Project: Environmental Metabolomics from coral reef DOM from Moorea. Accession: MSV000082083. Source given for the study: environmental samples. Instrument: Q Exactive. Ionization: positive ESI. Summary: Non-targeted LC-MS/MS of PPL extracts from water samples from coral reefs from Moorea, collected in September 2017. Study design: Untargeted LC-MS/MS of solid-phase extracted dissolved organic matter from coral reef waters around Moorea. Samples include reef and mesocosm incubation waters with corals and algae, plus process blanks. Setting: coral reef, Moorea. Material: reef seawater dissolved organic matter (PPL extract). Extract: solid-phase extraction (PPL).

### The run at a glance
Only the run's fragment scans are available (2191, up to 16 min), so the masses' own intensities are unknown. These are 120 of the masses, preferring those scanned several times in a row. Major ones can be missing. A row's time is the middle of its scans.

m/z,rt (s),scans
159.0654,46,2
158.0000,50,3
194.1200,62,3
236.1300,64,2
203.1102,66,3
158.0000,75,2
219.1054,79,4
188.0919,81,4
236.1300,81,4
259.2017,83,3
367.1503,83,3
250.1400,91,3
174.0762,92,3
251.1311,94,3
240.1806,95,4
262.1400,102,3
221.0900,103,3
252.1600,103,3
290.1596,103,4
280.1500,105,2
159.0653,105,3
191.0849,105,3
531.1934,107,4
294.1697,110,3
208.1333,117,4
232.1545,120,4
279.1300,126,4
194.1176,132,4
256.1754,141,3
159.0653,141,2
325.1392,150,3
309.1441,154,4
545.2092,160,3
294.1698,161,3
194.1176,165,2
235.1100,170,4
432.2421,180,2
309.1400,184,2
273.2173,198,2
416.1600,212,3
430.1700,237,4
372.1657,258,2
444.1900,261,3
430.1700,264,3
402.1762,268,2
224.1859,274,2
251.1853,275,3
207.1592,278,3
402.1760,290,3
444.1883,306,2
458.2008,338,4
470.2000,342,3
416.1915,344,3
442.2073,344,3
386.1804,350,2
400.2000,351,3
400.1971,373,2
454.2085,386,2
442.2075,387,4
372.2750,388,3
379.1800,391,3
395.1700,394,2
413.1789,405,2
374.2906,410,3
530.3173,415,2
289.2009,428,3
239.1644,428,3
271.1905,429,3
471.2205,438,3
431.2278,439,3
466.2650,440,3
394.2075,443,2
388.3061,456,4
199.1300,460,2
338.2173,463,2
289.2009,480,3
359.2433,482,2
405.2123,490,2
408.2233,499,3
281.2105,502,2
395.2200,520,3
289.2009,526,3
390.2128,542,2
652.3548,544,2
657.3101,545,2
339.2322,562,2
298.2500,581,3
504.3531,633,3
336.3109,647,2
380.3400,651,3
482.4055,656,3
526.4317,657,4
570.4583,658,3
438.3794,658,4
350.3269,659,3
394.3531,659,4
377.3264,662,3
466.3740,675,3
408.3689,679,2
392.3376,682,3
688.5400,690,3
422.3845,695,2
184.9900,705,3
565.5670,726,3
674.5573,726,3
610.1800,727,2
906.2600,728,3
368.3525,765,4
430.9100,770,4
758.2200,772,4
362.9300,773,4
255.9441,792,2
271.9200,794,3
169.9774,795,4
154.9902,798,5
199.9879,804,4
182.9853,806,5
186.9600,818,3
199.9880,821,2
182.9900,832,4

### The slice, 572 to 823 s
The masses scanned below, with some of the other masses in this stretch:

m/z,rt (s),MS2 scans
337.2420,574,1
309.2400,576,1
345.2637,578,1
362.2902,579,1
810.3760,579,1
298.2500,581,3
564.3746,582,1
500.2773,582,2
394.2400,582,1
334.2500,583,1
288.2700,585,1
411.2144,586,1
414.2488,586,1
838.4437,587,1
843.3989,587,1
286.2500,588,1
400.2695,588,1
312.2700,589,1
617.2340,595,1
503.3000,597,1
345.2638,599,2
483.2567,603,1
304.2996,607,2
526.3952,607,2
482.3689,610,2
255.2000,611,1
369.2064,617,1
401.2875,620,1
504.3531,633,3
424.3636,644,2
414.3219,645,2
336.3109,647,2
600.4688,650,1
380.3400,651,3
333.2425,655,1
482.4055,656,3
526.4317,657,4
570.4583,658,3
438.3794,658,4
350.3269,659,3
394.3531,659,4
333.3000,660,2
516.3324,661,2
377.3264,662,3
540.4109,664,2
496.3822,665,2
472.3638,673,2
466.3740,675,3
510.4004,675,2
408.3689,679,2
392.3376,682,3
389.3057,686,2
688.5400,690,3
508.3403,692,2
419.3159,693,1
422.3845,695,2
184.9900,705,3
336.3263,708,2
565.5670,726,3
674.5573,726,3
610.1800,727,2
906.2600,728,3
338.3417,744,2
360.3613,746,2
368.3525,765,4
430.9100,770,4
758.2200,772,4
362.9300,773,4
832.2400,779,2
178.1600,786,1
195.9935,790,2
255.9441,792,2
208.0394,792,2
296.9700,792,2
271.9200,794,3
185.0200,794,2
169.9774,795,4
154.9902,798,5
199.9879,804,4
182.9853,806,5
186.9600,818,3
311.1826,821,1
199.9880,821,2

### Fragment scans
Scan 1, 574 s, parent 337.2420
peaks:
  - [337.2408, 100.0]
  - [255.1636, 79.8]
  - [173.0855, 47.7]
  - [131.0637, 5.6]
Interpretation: Peaks explained: 255.1636 C12H23N4S+, 173.0855 C6H13N4S+, 131.0637 C5H11N2S+. Best ion formula, uncertain: C18H33N4S+.

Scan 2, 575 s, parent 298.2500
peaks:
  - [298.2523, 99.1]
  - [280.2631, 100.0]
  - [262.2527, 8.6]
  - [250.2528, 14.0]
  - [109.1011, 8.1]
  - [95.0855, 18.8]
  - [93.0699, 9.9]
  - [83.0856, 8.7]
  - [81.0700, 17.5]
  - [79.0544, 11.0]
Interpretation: By mass alone: 95.0855 C7H11+, 93.0699 C7H9+, 83.0856 C6H11+, 81.0700 C6H9+, 79.0544 C6H7+. Formula: undetermined. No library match.

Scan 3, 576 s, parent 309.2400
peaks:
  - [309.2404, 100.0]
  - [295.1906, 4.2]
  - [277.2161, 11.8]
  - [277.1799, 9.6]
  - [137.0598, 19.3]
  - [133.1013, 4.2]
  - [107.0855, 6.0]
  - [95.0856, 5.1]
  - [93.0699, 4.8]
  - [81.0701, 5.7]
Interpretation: By mass alone: 107.0855 C8H11+, 95.0856 C7H11+, 93.0699 C7H9+, 81.0701 C6H9+. Formula: undetermined. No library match.

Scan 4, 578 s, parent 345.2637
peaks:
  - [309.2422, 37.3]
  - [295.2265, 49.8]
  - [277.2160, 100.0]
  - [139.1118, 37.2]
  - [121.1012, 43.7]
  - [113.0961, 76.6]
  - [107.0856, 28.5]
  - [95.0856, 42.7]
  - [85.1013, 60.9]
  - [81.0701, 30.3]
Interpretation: Neutral losses: 2 H2O to 309.2422. Assigned product ions: 277.2160 C18H29O2+, 113.0961 C7H13O+. A weak lead: FA 18:1;O3 methyl ester, C19H36O5, [M+H]+.

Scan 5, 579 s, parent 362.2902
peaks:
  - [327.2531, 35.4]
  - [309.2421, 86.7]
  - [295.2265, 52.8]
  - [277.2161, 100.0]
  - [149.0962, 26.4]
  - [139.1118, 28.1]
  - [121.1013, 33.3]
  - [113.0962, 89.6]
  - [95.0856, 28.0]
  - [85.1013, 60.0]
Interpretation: Appears at about the same time as scan 4, and the two masses fit one molecule, C19H36O5, as [M+H]+ there and [M+NH4]+ here. Neutral losses: H2O + NH3 to 327.2531. Assigned product ions: 277.2161 C18H29O2+, 113.0962 C7H13O+. A weak lead: FA 18:1;O3 methyl ester, C19H36O5, [M+NH4]+.

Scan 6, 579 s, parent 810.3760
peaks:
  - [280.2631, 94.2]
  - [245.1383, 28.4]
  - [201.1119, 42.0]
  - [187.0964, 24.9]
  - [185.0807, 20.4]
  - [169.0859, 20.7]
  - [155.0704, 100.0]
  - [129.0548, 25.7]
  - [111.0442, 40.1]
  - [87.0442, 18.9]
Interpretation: The ion is C36H60NO19+. Likely class: Carboxylic acids and derivatives. A better scan would help confirm this.

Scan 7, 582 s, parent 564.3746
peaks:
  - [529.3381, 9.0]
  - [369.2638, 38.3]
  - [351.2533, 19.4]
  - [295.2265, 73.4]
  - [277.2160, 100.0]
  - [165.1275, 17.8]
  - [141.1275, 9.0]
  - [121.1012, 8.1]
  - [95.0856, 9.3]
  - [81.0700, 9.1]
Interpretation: Peaks explained: 369.2638 C21H37O5+, 295.2265 C18H31O3+, 277.2160 C18H29O2+. Likely formula C28H50O10 ([M+NH4]+, ion C28H54NO10+).

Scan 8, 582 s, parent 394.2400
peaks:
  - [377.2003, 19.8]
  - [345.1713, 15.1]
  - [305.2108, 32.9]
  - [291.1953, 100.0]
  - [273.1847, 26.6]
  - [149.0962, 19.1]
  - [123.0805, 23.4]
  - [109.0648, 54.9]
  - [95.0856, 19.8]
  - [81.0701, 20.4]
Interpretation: By mass alone: 149.0962 C10H13O+, 123.0805 C8H11O+, 109.0648 C7H9O+, 95.0856 C7H11+, 81.0701 C6H9+. Formula candidates: C22H36NO3S+, score 0.11. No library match.

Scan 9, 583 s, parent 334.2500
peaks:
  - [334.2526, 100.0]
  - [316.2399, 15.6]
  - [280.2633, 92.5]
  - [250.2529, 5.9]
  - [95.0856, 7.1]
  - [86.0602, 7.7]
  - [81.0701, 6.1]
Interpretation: Neutral losses: H2O to 316.2399. By mass alone: 95.0856 C7H11+, 86.0602 C4H8NO+, 81.0701 C6H9+. Formula candidates: C18H37ClNO2+, score 0.12. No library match.

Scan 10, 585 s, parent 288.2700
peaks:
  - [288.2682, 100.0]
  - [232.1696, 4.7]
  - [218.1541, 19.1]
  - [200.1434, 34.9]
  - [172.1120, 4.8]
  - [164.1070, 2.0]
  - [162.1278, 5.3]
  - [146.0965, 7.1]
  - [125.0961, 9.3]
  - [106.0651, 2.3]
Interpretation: By mass alone: 162.1278 C11H16N+, 146.0965 C10H12N+, 106.0651 C7H8N+. Formula: undetermined. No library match.

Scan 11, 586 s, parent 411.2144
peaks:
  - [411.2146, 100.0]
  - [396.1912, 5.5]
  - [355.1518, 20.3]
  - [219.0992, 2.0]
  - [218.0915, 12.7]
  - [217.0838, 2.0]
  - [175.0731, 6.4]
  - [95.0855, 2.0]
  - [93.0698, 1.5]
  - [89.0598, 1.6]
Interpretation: Neutral losses: C4H8 to 355.1518. Peaks explained: 355.1518 C19H24NaO5+, 219.0992 C11H16NaO3+, 217.0838 C11H14NaO3+, 175.0731 C9H12NaO2+, 95.0855 C7H11+, 93.0698 C7H9+. Likely formula C23H32O5 ([M+Na]+, ion C23H32NaO5+).

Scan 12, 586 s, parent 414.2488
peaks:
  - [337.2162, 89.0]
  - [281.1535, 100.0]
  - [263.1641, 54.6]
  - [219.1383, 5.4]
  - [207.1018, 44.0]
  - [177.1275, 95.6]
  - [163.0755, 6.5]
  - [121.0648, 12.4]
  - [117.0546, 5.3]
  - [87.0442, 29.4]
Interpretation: Assigned product ions: 281.1535 C19H21O2+, 263.1641 C16H23O3+, 177.1275 C12H17O+. Likely formula C21H32O7 ([M+NH4]+, ion C21H36NO7+). Likely class: Benzene and substituted derivatives.

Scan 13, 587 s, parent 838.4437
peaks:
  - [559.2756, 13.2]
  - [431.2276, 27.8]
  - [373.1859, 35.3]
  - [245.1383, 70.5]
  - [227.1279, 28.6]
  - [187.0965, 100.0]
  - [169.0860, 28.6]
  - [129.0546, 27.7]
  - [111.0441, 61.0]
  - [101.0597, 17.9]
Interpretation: Assigned product ions: 373.1859 C18H29O8+, 245.1383 C12H21O5+, 187.0965 C9H15O4+, 111.0441 C6H7O2+. Likely formula C39H64O18 ([M+NH4]+, ion C39H68NO18+).

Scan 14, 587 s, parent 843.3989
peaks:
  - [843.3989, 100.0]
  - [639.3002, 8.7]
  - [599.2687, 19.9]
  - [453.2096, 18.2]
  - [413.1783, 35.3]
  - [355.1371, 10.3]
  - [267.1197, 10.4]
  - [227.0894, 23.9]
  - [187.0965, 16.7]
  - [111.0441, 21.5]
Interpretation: Comes out with scan 13, and the two masses fit one molecule, C39H64O18, as [M+NH4]+ there and [M+Na]+ here. So this ion is probably C39H64NaO18+.

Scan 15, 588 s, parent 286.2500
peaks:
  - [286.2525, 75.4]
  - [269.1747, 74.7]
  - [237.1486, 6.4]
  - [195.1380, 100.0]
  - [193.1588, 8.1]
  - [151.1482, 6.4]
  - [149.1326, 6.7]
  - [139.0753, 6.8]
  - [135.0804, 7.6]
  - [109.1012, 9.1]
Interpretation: By mass alone: 151.1482 C11H19+, 149.1326 C11H17+, 109.1012 C8H13+. Formula: undetermined. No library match.

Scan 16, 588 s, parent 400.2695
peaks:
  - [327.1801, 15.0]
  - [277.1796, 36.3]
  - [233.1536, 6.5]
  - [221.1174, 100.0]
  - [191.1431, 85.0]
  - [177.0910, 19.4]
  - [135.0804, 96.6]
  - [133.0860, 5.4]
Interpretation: Assigned ions: 327.1801 C17H27O6+, 191.1431 C13H19O+, 177.0910 C11H13O2+, 135.0804 C9H11O+. Likely formula C21H34O6 ([M+NH4]+, ion C21H38NO6+).
Structure candidates for C21H34O6 [M+NH4]+, most likely first:
Cc1c(CCC(=O)OCCOCCOCCO)cc(C(C)(C)C)c(O)c1C (in silico) 10%
none of these 90%

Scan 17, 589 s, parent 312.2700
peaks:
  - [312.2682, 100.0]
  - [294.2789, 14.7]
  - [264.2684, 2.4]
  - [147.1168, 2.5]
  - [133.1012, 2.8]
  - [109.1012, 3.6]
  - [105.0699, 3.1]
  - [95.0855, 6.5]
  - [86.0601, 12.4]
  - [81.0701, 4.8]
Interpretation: By mass alone: 109.1012 C8H13+, 105.0699 C8H9+, 95.0855 C7H11+, 86.0601 C4H8NO+, 81.0701 C6H9+. Formula: undetermined. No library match.

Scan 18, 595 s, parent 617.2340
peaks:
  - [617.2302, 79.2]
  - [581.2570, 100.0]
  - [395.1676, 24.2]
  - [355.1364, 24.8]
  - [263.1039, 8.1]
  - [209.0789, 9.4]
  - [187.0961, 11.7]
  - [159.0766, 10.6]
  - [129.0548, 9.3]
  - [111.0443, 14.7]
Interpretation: Neutral losses: HCl to 581.2570. By mass alone: 159.0766 C6H11N2O3+, 129.0548 C6H9O3+, 111.0443 C6H7O2+. Formula: undetermined. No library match.

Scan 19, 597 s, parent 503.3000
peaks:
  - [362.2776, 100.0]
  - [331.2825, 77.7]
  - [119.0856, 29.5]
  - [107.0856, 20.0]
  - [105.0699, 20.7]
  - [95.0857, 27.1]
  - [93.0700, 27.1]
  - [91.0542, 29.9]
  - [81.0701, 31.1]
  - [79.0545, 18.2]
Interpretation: By mass alone: 119.0856 C9H11+, 95.0857 C7H11+, 93.0700 C7H9+, 91.0542 C7H7+, 81.0701 C6H9+. Possible markers: 91.0542 (benzyl or tropylium). Formula: undetermined. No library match.

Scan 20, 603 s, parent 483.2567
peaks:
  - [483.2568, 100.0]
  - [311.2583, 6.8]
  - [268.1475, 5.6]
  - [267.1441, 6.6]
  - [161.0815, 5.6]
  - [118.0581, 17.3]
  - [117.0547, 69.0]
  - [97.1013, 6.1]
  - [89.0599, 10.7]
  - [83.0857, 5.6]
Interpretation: Likely formula C23H40O9 ([M+Na]+, ion C23H40NaO9+). A better scan would help confirm this.

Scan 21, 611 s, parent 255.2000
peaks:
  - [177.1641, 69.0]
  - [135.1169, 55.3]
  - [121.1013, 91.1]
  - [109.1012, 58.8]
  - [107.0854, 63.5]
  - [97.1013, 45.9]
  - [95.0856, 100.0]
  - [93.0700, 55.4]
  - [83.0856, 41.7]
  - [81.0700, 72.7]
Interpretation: Formula: undetermined. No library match.

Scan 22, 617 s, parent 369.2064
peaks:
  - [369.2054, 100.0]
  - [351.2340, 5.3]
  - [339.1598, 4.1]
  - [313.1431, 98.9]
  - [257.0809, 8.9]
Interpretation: Neutral losses: C4H8 to 313.1431. Assigned ions: 339.1598 C21H23O4+, 313.1431 C19H21O4+, 257.0809 C15H13O4+. Best ion formula, uncertain: C23H29O4+.
Structure candidates for C23H28O4 [M+H]+, most likely first:
CC(C)(C)c1cc(C=O)cc(Cc2cc(C=O)cc(C(C)(C)C)c2O)c1O 10%
C=C(C)C1CCC#CC(=O)C(=C(C)C)c2cc(C(=O)OC(C)(C)C)c(o2)C1 3%
none of these 87%

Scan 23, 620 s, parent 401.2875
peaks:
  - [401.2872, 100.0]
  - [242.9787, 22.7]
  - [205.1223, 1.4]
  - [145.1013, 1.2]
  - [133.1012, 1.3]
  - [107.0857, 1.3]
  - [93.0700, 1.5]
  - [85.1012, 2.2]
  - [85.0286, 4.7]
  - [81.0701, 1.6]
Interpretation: The ion is C20H42NaO6+. This ion alone may not settle the call.

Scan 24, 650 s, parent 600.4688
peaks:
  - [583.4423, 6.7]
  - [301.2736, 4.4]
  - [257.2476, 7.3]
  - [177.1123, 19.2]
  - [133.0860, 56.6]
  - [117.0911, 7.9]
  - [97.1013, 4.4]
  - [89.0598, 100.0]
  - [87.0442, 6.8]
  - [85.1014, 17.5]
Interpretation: Assigned product ions: 133.0860 C6H13O3+, 89.0598 C4H9O2+. Tentatively CCCCCCCCCCOCC(C)OCC(C)OCCOCCOCCOCCOCCOCCOCCO or a related isomer (C30H62O10, [M+NH4]+). Likely class: Organooxygen compounds.

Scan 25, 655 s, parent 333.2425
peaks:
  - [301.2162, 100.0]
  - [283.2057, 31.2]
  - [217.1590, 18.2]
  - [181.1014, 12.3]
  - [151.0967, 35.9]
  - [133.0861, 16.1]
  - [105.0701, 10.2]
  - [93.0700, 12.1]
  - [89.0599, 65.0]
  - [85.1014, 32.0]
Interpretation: Neutral losses: CH4O to 301.2162. Assigned product ions: 301.2162 C20H29O2+, 283.2057 C20H27O+, 217.1590 C15H21O+, 85.1014 C6H13+. Best ion formula, uncertain: C21H33O3+.

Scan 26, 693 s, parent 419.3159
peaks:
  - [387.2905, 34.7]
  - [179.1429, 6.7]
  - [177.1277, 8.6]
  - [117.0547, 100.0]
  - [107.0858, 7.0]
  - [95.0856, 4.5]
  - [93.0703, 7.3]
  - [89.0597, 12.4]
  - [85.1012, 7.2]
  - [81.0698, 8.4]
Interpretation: Neutral losses: CH4O to 387.2905. The ion is C26H43O4+. A better scan would help confirm this.

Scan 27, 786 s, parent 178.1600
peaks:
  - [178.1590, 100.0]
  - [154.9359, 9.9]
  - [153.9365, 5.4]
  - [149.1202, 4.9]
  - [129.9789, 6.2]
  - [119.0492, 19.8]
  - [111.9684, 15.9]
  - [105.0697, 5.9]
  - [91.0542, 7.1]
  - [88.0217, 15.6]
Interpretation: Fragment formulas: 105.0697 C8H9+, 91.0542 C7H7+. Best ion formula, uncertain: C12H20N+.

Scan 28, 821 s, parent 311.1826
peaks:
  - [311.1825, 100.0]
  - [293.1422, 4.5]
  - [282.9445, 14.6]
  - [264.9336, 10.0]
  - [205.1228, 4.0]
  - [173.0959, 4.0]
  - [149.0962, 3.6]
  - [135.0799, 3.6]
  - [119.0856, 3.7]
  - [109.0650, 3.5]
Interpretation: By mass alone: 119.0856 C9H11+, 109.0650 C7H9O+. Formula: undetermined. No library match.

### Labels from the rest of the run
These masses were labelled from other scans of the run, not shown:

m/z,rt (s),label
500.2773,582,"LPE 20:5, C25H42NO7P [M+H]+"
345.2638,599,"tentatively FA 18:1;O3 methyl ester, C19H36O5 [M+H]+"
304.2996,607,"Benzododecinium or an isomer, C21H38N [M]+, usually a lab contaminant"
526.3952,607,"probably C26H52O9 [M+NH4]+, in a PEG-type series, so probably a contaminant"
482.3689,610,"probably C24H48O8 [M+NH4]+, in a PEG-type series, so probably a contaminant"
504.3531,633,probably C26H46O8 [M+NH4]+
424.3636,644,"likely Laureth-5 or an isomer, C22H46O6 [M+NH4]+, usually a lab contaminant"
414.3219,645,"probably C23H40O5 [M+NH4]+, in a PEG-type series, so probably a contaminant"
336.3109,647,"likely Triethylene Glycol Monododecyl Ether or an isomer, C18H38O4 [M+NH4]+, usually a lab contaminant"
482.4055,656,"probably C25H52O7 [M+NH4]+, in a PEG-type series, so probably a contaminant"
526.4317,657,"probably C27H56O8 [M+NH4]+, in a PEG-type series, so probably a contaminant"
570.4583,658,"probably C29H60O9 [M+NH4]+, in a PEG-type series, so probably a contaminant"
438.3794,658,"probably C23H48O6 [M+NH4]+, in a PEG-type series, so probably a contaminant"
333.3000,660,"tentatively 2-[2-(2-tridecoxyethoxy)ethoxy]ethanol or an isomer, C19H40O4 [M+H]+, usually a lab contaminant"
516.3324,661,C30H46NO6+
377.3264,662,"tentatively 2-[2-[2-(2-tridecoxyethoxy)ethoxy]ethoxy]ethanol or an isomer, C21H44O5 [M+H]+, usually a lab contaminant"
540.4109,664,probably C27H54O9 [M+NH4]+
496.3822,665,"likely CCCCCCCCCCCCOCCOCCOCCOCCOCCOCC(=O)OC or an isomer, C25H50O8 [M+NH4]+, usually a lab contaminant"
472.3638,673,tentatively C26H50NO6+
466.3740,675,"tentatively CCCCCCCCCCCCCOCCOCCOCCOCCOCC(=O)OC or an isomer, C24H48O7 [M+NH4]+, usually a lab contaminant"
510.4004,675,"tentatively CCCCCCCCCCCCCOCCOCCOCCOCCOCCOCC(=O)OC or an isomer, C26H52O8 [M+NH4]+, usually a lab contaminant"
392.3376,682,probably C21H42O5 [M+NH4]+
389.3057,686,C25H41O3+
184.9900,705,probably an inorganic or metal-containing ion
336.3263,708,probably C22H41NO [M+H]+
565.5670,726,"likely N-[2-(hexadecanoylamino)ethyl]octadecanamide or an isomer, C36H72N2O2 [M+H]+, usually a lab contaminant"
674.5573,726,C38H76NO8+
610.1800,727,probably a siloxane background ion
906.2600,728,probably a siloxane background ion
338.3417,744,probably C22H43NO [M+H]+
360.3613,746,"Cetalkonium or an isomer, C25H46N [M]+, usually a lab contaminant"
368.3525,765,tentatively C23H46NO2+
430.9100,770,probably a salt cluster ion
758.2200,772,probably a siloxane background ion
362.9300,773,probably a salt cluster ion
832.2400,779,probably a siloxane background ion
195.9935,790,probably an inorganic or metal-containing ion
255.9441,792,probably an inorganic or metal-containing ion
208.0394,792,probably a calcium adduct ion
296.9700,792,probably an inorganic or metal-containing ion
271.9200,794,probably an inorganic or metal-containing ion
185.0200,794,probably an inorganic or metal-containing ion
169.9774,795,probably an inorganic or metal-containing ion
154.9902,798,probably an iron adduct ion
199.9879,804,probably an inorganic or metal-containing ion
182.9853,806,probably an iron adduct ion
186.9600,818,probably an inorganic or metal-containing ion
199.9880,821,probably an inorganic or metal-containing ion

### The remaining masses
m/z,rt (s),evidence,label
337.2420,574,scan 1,tentatively C18H33N4S+
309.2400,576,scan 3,not assigned
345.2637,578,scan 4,"tentatively FA 18:1;O3 methyl ester, C19H36O5 [M+H]+"
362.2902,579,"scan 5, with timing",probably [M+NH4]+ of the molecule that gives 345.2637 (tentatively FA 18:1;O3 methyl ester)
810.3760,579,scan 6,probably C36H60NO19+
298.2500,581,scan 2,not assigned
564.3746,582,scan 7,probably C28H50O10 [M+NH4]+
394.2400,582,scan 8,not assigned
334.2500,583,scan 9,not assigned
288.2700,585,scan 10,not assigned
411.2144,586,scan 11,probably C23H32O5 [M+Na]+
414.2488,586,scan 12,probably C21H32O7 [M+NH4]+
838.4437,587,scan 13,probably C39H64O18 [M+NH4]+
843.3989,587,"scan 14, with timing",probably [M+Na]+ of the molecule that gives 838.4437 (C39H64O18)
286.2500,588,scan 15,not assigned
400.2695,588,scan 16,probably C21H34O6 [M+NH4]+
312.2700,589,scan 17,not assigned
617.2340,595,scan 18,not assigned
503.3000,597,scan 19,not assigned
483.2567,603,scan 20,probably C23H40O9 [M+Na]+
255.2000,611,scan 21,not assigned
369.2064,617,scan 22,tentatively C23H29O4+
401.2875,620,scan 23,probably C20H42NaO6+
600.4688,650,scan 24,"tentatively CCCCCCCCCCOCC(C)OCC(C)OCCOCCOCCOCCOCCOCCOCCO or an isomer, C30H62O10 [M+NH4]+, usually a lab contaminant"
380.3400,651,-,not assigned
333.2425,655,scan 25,tentatively C21H33O3+
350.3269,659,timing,"probably [M+NH4]+ of the molecule that gives 333.3000 (tentatively 2-[2-(2-tridecoxyethoxy)ethoxy]ethanol or an isomer), usually a lab contaminant"
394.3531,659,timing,"probably [M+NH4]+ of the molecule that gives 377.3264 (C21H44O5), usually a lab contaminant"
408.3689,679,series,"likely a PEG-type polymer or detergent, one of a series 44.026 Da apart in neutral mass"
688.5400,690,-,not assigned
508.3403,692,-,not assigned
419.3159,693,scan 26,probably C26H43O4+
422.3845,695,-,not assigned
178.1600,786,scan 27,tentatively C12H20N+
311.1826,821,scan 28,not assigned

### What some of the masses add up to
- At 578 s, 2 masses probably come from one molecule, tentatively FA 18:1;O3 methyl ester (C19H36O5): 345.2637 [M+H]+ and 362.2902 [M+NH4]+.
- At 587 s, 2 masses probably come from one molecule, C39H64O18: 838.4437 [M+NH4]+ and 843.3989 [M+Na]+.
- At 660 s, 2 masses probably come from one molecule, tentatively 2-[2-(2-tridecoxyethoxy)ethoxy]ethanol or an isomer (C19H40O4), usually a lab contaminant: 333.3000 [M+H]+ and 350.3269 [M+NH4]+.
- At 662 s, 2 masses probably come from one molecule, tentatively 2-[2-[2-(2-tridecoxyethoxy)ethoxy]ethoxy]ethanol or an isomer (C21H44O5), usually a lab contaminant: 377.3264 [M+H]+ and 394.3531 [M+NH4]+.